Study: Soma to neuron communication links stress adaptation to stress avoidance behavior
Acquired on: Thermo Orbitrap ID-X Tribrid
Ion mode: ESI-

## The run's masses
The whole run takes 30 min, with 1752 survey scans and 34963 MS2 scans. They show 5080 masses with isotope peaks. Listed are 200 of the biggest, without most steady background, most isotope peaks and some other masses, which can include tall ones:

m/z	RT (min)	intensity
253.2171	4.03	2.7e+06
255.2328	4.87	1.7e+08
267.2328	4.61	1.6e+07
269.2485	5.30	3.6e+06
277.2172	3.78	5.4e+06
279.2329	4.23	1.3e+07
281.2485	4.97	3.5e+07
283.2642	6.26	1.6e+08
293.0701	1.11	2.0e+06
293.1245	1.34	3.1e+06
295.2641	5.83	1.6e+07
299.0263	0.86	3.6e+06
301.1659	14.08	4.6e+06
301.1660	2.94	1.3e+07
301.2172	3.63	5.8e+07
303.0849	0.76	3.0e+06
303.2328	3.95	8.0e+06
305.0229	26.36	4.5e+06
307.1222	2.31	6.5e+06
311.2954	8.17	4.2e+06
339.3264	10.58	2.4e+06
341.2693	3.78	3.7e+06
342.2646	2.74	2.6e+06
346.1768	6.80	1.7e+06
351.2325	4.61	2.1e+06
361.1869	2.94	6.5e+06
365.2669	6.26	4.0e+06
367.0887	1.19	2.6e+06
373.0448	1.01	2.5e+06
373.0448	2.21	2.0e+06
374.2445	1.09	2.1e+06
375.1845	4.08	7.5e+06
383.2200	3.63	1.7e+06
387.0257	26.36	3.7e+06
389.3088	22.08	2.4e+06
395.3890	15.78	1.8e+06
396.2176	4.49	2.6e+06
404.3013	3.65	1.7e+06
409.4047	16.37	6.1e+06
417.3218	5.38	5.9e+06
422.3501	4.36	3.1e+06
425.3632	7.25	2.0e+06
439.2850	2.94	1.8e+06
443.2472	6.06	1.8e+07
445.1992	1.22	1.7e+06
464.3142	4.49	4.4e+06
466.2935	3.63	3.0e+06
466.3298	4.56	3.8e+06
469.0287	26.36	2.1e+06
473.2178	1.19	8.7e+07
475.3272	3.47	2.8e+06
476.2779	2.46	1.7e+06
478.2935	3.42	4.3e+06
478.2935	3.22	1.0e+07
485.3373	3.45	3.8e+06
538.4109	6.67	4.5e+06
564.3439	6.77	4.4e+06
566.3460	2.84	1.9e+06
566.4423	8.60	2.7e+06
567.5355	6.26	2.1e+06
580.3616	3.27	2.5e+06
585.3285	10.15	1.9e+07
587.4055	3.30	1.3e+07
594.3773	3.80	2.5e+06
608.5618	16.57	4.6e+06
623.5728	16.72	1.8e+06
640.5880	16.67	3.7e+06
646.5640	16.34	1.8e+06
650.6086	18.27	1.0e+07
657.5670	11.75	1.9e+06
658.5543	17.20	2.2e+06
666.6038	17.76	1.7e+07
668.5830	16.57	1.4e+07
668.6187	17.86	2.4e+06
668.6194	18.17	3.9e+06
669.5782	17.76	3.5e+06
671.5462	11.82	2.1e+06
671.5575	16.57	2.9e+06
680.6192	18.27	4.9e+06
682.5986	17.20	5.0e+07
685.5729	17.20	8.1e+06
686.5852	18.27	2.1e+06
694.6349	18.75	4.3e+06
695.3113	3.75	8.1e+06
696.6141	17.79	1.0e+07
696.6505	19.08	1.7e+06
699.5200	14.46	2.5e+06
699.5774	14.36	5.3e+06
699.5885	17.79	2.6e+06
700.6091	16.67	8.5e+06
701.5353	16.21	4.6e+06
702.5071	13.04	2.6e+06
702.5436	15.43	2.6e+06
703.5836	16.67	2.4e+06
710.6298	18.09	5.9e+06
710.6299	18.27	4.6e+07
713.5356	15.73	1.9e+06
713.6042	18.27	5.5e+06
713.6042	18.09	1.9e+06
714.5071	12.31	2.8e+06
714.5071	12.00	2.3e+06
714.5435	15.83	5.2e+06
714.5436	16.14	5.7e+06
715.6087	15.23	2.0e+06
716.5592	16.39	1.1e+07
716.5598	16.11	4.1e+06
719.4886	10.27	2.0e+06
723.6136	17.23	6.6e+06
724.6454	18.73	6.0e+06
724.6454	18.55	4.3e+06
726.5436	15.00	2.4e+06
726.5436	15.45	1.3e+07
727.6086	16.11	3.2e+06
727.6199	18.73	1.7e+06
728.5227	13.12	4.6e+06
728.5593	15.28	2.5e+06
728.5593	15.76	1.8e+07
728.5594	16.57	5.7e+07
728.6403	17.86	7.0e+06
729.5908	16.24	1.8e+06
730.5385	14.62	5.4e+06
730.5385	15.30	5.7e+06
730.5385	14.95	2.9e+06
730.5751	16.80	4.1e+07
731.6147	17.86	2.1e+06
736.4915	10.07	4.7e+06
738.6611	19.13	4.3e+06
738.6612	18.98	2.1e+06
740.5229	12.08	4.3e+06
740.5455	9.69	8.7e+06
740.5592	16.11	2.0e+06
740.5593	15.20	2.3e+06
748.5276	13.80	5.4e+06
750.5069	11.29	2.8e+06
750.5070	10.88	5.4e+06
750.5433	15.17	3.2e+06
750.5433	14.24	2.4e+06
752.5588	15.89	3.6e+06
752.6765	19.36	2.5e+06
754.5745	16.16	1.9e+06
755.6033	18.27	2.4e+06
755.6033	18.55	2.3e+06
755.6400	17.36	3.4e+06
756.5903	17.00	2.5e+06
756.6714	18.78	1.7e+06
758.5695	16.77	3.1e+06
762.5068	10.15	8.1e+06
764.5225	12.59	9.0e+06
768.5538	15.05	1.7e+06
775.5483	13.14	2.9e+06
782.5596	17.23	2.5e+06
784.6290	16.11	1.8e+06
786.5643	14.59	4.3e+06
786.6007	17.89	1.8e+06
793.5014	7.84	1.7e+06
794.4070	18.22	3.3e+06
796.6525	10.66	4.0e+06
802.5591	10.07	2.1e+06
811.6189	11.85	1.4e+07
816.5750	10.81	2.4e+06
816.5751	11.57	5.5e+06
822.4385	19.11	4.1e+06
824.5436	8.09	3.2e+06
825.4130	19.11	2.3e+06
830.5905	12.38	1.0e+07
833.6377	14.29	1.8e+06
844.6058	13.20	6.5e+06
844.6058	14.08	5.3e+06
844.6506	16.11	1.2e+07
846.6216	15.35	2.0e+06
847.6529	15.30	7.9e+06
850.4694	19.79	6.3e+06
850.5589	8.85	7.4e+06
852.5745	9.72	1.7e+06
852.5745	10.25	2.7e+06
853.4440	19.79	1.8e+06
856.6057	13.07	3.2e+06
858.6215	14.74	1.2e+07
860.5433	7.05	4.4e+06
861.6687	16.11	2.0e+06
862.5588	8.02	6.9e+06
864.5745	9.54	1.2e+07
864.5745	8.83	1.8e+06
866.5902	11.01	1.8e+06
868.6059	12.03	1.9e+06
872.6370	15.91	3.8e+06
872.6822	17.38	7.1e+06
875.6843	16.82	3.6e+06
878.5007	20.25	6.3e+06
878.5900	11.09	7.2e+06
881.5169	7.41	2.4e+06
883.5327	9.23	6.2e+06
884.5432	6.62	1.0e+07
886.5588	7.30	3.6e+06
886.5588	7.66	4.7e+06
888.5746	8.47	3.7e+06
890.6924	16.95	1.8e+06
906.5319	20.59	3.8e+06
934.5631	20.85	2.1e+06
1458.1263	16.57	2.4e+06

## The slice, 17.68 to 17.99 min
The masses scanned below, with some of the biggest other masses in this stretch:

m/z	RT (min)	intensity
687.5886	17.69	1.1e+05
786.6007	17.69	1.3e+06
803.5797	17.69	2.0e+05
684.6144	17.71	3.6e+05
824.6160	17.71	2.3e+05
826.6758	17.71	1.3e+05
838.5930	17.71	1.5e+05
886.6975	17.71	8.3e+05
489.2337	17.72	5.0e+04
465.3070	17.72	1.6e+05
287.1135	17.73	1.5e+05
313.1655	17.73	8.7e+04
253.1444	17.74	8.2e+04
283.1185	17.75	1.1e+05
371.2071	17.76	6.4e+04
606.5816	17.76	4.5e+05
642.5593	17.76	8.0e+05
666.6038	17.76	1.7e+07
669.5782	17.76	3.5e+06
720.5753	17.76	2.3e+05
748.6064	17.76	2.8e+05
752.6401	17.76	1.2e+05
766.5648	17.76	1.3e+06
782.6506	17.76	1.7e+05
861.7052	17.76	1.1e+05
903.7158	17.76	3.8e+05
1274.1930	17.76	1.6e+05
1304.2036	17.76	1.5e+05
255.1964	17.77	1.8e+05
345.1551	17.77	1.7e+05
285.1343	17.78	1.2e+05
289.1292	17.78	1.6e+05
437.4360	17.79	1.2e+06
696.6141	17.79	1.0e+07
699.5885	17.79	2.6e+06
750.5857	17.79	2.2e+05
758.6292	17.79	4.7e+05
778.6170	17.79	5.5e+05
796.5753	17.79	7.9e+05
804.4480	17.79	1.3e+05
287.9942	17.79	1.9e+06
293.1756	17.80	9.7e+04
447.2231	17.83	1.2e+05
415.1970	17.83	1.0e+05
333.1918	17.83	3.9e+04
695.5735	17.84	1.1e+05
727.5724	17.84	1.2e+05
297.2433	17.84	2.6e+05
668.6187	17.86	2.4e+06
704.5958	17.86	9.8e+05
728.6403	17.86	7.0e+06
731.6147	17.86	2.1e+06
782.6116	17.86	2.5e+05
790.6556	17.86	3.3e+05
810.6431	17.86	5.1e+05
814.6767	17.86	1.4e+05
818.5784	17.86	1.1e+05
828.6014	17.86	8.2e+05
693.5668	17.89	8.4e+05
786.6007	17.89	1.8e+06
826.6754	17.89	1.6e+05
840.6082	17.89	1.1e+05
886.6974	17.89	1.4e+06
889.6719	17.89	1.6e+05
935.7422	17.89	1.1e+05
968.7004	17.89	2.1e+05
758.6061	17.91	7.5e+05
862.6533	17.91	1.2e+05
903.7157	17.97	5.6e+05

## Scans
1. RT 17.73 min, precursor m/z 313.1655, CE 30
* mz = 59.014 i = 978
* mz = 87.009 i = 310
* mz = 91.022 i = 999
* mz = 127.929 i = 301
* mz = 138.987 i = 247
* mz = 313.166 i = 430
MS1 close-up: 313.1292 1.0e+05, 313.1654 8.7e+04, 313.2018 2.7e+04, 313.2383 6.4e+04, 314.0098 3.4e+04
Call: Ion formula probably C16H25O6-. A better scan would help confirm this. The spectrum may be mixed.

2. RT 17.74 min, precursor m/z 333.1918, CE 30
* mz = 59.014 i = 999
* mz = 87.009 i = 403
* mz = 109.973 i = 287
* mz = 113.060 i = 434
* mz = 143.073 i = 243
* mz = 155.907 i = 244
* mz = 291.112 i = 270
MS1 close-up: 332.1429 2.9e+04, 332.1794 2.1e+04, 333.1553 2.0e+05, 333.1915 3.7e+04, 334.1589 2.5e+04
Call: Ion formula probably C16H29O7-. A better scan would help confirm this. The spectrum may be mixed.
Fragment ions:
113.060 = C6H9O2-
87.009 = C3H3O3-
59.014 = C2H3O2-

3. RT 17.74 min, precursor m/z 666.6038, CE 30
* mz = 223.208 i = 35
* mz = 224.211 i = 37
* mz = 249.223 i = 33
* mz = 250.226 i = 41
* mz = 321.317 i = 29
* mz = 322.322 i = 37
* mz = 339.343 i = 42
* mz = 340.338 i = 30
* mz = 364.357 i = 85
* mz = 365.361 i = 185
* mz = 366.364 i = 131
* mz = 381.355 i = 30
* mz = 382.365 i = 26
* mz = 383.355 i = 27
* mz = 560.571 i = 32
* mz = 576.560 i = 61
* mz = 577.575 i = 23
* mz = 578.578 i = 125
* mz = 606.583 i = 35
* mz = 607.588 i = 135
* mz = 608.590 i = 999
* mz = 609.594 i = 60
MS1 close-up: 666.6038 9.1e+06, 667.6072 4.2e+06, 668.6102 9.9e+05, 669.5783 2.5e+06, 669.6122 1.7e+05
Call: Ion formula probably C41H80NO5-. Much of the strong signal is not assigned to this ion.

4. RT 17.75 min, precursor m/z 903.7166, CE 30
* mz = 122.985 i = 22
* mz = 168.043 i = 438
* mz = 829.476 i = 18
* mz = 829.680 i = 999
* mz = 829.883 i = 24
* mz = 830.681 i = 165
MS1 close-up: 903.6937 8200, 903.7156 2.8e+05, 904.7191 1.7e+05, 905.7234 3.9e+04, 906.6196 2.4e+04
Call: A weak lead: SM 43:1;O3, C48H97N2O7P, [M+CH3COO]-.
Fragment ions:
829.680 = C47H94N2O7P- (C3H6O2 lost)
168.043 = C4H11NO4P-

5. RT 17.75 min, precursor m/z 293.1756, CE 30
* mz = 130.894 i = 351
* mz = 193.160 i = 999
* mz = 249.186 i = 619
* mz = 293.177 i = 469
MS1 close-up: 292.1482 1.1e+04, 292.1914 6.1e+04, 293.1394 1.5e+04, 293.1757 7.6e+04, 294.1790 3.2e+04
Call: Likely formula C17H26O4 ([M-H]-, ion C17H25O4-).
Fragment ions:
293.177 = C17H25O4- (precursor)
249.186 = C16H25O2- (CO2 lost)
193.160 = C13H21O-

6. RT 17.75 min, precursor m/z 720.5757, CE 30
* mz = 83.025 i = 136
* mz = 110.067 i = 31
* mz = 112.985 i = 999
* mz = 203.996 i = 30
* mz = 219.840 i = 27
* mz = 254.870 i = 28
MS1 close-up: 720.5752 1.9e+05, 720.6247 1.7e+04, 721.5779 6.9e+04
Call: Comes out with scan 3, and the two masses fit one molecule, C39H77NO3, as [M+CH3COO]- there and [M+CF3COO]- here. So this ion is probably C41H77F3NO5-.
Fragment ions:
112.985 = C2F3O2-

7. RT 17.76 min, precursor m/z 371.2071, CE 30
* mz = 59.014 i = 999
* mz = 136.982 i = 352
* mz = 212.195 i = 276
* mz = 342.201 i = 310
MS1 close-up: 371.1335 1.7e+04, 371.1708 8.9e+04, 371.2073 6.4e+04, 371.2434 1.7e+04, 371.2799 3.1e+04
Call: Ion formula probably C19H31O7-. The spectrum may be mixed.
Fragment ions:
59.014 = C2H3O2-

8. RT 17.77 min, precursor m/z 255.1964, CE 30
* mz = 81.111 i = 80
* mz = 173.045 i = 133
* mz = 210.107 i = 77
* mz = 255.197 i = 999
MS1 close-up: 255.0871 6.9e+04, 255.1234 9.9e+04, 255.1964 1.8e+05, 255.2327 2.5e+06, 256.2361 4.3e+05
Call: Ion formula probably C15H27O3-. A better scan would help confirm this. The spectrum may be mixed.

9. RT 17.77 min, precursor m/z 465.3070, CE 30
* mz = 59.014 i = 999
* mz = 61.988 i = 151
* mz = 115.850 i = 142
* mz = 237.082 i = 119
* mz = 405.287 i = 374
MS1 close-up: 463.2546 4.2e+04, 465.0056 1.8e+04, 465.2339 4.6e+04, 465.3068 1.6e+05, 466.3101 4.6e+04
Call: Neutral losses: C2H4O2 to 405.287.

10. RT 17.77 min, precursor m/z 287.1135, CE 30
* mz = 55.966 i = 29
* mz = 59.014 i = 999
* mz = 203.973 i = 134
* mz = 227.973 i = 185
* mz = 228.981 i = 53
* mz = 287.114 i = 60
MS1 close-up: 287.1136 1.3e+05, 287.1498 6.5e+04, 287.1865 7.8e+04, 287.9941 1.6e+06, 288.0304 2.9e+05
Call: Ion formula probably C13H19O7-. The spectrum may be mixed.
Fragment ions:
287.114 = C13H19O7- (precursor)
59.014 = C2H3O2-

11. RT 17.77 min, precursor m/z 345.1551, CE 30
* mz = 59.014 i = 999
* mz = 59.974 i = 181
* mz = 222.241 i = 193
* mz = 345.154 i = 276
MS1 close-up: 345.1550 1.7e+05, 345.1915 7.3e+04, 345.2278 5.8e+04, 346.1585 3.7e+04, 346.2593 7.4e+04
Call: Ion formula probably C16H25O8-.
Fragment ions:
345.154 = C16H25O8- (precursor)
59.014 = C2H3O2-

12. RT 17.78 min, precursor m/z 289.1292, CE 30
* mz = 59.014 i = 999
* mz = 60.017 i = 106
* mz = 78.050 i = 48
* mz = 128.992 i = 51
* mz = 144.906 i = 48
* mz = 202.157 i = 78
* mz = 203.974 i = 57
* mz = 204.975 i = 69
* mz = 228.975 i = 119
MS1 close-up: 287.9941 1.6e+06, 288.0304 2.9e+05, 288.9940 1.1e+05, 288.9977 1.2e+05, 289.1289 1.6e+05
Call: Ion formula probably C13H21O7-. A better scan would help confirm this. The spectrum may be mixed.
Fragment ions:
59.014 = C2H3O2-

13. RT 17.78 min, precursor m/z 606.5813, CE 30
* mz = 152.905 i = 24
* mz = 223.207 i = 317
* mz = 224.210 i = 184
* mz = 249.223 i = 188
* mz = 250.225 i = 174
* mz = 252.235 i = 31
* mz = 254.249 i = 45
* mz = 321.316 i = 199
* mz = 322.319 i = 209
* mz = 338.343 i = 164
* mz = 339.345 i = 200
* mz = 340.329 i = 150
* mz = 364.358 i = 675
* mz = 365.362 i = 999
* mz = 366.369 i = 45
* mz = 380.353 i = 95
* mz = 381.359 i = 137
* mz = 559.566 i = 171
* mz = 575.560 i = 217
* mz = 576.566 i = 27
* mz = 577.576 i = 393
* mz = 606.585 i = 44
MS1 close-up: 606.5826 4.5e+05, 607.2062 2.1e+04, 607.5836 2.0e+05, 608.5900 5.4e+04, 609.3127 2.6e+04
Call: Comes out with scan 3, and together they fit one molecule, C39H77NO3, as [M+CH3COO]- there and [M-H]- here. The ion is then C39H76NO3-.

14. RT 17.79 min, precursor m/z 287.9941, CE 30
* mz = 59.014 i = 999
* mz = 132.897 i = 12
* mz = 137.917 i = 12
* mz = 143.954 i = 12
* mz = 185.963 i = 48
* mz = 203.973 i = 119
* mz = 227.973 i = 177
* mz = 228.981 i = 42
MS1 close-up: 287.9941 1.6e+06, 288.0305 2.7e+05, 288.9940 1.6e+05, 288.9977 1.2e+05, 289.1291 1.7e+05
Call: Neutral losses: C2H4O2 to 227.973. Tentative formulas, best first: C8H8N3O5P2- 0.74. The first would be C8H9N3O5P2 as [M-H]-. If C8H8N3O5P2-: fragment formulas: 227.973 C6H4N3O3P2-, 203.973 C4H4N3O3P2-, 59.014 C2H3O2-.

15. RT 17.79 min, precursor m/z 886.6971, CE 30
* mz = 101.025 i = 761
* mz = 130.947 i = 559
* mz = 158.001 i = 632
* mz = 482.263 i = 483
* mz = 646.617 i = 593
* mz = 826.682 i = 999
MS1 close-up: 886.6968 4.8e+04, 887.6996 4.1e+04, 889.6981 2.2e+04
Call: Ion formula probably C50H96NO11-.

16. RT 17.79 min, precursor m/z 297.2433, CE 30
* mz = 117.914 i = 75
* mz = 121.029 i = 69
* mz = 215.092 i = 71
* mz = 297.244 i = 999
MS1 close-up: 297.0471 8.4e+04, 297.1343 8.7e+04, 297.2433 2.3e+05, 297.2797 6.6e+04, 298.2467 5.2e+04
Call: Ion formula probably C18H33O3-. A better scan would help confirm this. The spectrum may be mixed.

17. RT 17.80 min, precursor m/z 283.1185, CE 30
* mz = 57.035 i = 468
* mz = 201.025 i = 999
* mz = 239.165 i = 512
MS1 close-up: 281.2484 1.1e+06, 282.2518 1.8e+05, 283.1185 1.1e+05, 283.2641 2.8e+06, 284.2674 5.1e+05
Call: Ion formula probably C14H19O6-. A better scan would help confirm this. The spectrum may be mixed.

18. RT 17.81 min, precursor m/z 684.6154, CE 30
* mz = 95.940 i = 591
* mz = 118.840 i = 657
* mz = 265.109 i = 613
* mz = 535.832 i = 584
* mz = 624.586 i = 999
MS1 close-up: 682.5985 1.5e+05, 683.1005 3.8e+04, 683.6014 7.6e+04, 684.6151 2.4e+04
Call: Reads as inorganic or metal-containing ion.

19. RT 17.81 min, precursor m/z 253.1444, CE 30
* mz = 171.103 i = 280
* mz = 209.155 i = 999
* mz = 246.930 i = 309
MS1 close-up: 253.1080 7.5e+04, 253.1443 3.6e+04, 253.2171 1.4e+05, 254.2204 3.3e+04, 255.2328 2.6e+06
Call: Likely formula C14H22O4 ([M-H]-, ion C14H21O4-). The spectrum may be mixed.
Fragment ions:
209.155 = C13H21O2- (CO2 lost)
171.103 = C9H15O3- (C5H6O lost)
Chance of each structure for C14H22O4 [M-H]-:
C=C1C(=O)OC(CCCCCCCC)C1C(=O)O 26%
4-methyl-2-octyl-5-oxo-2H-furan-3-carboxylic acid, CCCCCCCCC1OC(=O)C(C)=C1C(=O)O 5%
not listed 69%

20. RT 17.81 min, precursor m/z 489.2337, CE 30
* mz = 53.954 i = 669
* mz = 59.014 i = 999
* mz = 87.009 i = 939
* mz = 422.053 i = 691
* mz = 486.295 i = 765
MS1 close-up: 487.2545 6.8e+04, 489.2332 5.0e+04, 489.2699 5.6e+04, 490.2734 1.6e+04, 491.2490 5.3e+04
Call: Ion formula probably C23H37O11-. This ion alone may not settle the call. Much of the strong signal is not assigned to this ion. The spectrum may be mixed.

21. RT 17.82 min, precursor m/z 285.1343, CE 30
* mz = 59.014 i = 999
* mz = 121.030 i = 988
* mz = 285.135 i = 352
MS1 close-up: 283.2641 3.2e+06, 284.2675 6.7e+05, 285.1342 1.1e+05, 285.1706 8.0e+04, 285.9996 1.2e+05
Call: Ion formula probably C14H21O6-. The spectrum may be mixed.
Fragment ions:
285.135 = C14H21O6- (precursor)
121.030 = C7H5O2-
59.014 = C2H3O2-

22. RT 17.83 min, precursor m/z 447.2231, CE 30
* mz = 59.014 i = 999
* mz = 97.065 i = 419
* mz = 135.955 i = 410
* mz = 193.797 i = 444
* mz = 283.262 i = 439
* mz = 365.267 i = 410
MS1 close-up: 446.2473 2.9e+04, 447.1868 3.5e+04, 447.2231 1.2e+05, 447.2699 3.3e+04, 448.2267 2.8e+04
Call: Ion formula probably C21H35O10-.

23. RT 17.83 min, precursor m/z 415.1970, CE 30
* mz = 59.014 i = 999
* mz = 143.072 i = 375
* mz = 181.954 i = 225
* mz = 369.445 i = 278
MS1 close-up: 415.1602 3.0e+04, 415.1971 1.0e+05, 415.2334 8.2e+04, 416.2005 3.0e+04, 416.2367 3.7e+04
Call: The ion is C20H31O9-. A better scan would help confirm this. The spectrum may be mixed.
Fragment ions:
143.072 = C7H11O3-
59.014 = C2H3O2-

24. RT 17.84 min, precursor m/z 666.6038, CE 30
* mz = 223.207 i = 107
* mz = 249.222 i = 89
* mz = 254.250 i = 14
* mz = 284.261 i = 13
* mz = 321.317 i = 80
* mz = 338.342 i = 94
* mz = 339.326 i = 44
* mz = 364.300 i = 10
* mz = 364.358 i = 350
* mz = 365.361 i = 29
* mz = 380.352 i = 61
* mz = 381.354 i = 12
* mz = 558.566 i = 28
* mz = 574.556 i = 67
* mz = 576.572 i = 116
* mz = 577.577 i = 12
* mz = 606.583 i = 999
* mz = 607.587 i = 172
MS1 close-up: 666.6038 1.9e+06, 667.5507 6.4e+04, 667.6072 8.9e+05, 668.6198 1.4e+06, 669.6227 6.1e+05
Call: Likely formula C39H77NO3 ([M+CH3COO]-, ion C41H80NO5-).
Fragment ions:
606.583 = C39H76NO3- (C2H4O2 lost)
576.572 = C38H74NO2- (C3H6O3 lost)
574.556 = C38H72NO2- (C3H8O3 lost)
364.358 = C24H46NO-
339.326 = C22H43O2-
338.342 = C22H44NO-
321.317 = C22H41O-
249.222 = C17H29O-
223.207 = C15H27O-

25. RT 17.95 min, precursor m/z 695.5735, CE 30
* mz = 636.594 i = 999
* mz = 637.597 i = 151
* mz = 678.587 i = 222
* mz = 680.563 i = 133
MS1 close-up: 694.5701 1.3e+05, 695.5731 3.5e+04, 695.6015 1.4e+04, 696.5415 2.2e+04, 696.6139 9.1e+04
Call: Reads as inorganic or metal-containing ion.

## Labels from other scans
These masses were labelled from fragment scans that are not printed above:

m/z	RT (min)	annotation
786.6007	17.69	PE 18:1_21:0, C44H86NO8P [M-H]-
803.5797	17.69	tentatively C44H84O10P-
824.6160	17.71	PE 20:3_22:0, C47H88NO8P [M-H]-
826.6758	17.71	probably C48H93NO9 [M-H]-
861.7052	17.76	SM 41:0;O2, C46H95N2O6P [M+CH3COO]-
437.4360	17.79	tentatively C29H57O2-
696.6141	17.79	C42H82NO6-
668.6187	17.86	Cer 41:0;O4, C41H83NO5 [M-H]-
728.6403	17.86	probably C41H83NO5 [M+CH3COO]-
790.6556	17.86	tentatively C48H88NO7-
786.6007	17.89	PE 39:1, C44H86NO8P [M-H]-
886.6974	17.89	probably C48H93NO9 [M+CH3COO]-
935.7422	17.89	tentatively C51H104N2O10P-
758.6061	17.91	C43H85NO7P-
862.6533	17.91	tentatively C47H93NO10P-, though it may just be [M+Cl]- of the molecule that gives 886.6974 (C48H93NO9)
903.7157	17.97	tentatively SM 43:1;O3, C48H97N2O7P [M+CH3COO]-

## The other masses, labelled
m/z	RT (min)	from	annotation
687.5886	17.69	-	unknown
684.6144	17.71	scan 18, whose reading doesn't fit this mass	unknown
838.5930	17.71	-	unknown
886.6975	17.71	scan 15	tentatively C50H96NO11-
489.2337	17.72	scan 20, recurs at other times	tentatively C23H37O11- (the spectrum may be mixed) (perhaps background, or a peak's tail)
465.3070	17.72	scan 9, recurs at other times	unknown (perhaps background, or a peak's tail)
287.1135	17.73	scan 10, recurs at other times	tentatively C13H19O7- (the spectrum may be mixed) (perhaps background, or a peak's tail)
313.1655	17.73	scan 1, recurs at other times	tentatively C16H25O6- (the spectrum may be mixed) (perhaps background, or a peak's tail)
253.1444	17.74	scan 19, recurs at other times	probably C14H22O4 [M-H]- (the spectrum may be mixed) (perhaps background, or a peak's tail)
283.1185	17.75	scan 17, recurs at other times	tentatively C14H19O6- (the spectrum may be mixed) (perhaps background, or a peak's tail)
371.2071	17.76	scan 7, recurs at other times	tentatively C19H31O7- (the spectrum may be mixed) (perhaps background, or a peak's tail)
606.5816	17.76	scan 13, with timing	probably [M-H]- of the molecule that gives 666.6038 (C39H77NO3)
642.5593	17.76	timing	probably [M+Cl]- of the molecule that gives 666.6038 (C39H77NO3)
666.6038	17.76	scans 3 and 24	probably C39H77NO3 [M+CH3COO]-
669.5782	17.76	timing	probably [M+NO3]- of the molecule that gives 666.6038 (C39H77NO3)
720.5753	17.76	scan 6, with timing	probably [M+CF3COO]- of the molecule that gives 666.6038 (C39H77NO3)
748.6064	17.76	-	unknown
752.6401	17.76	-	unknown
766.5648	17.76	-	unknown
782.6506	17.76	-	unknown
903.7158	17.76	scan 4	tentatively SM 43:1;O3, C48H97N2O7P [M+CH3COO]-
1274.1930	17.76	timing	probably [2M-H]- of the molecule that gives 696.6141 (C40H79NO4)
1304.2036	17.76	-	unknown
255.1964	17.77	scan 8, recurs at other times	tentatively C15H27O3- (the spectrum may be mixed) (perhaps background, or a peak's tail)
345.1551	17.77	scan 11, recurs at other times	tentatively C16H25O8- (perhaps background, or a peak's tail)
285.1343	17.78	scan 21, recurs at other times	tentatively C14H21O6- (the spectrum may be mixed) (perhaps background, or a peak's tail)
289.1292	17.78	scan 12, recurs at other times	tentatively C13H21O7- (the spectrum may be mixed) (perhaps background, or a peak's tail)
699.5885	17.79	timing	probably [M+NO3]- of the molecule that gives 696.6141 (C40H79NO4)
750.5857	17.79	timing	probably [M+CF3COO]- of the molecule that gives 696.6141 (C40H79NO4)
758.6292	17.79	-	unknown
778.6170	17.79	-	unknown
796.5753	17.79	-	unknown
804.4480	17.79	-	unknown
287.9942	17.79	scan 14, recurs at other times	unknown (perhaps background, or a peak's tail)
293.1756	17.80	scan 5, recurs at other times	probably C17H26O4 [M-H]- (perhaps background, or a peak's tail)
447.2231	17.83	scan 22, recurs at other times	tentatively C21H35O10- (perhaps background, or a peak's tail)
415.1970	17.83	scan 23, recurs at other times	probably C20H31O9- (the spectrum may be mixed) (perhaps background, or a peak's tail)
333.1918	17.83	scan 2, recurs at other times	tentatively C16H29O7- (the spectrum may be mixed) (perhaps background, or a peak's tail)
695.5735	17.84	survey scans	probably an isotope peak of 693.5668
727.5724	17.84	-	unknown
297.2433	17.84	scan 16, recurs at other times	tentatively C18H33O3- (the spectrum may be mixed) (perhaps background, or a peak's tail)
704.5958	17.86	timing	probably [M+Cl]- of the molecule that gives 668.6187 (Cer 41:0;O4)
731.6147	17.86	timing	probably [M+NO3]- of the molecule that gives 668.6187 (Cer 41:0;O4)
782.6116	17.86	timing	probably [M+CF3COO]- of the molecule that gives 668.6187 (Cer 41:0;O4)
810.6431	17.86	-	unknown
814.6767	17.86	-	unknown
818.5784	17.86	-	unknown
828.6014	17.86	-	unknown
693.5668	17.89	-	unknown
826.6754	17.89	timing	probably [M-H]- of the molecule that gives 886.6974 (C48H93NO9)
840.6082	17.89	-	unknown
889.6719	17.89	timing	probably [M+NO3]- of the molecule that gives 886.6974 (C48H93NO9)
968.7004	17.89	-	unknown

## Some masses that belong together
- At 17.76 min, 5 masses probably come from one molecule, C39H77NO3: 666.6038 [M+CH3COO]-, 606.5816 [M-H]-, 642.5593 [M+Cl]-, 669.5782 [M+NO3]- and 720.5753 [M+CF3COO]-.
- At 17.79 min, 4 masses probably come from one molecule, C40H79NO4: 696.6141 [M+CH3COO]-, 699.5885 [M+NO3]-, 750.5857 [M+CF3COO]- and 1274.1930 [2M-H]-.
- At 17.86 min, 4 masses probably come from one molecule, Cer 41:0;O4 (C41H83NO5): 668.6187 [M-H]-, 704.5958 [M+Cl]-, 731.6147 [M+NO3]- and 782.6116 [M+CF3COO]-.
- At 17.89 min, 3 masses probably come from one molecule, C48H93NO9: 886.6974 [M+CH3COO]-, 826.6754 [M-H]- and 889.6719 [M+NO3]-.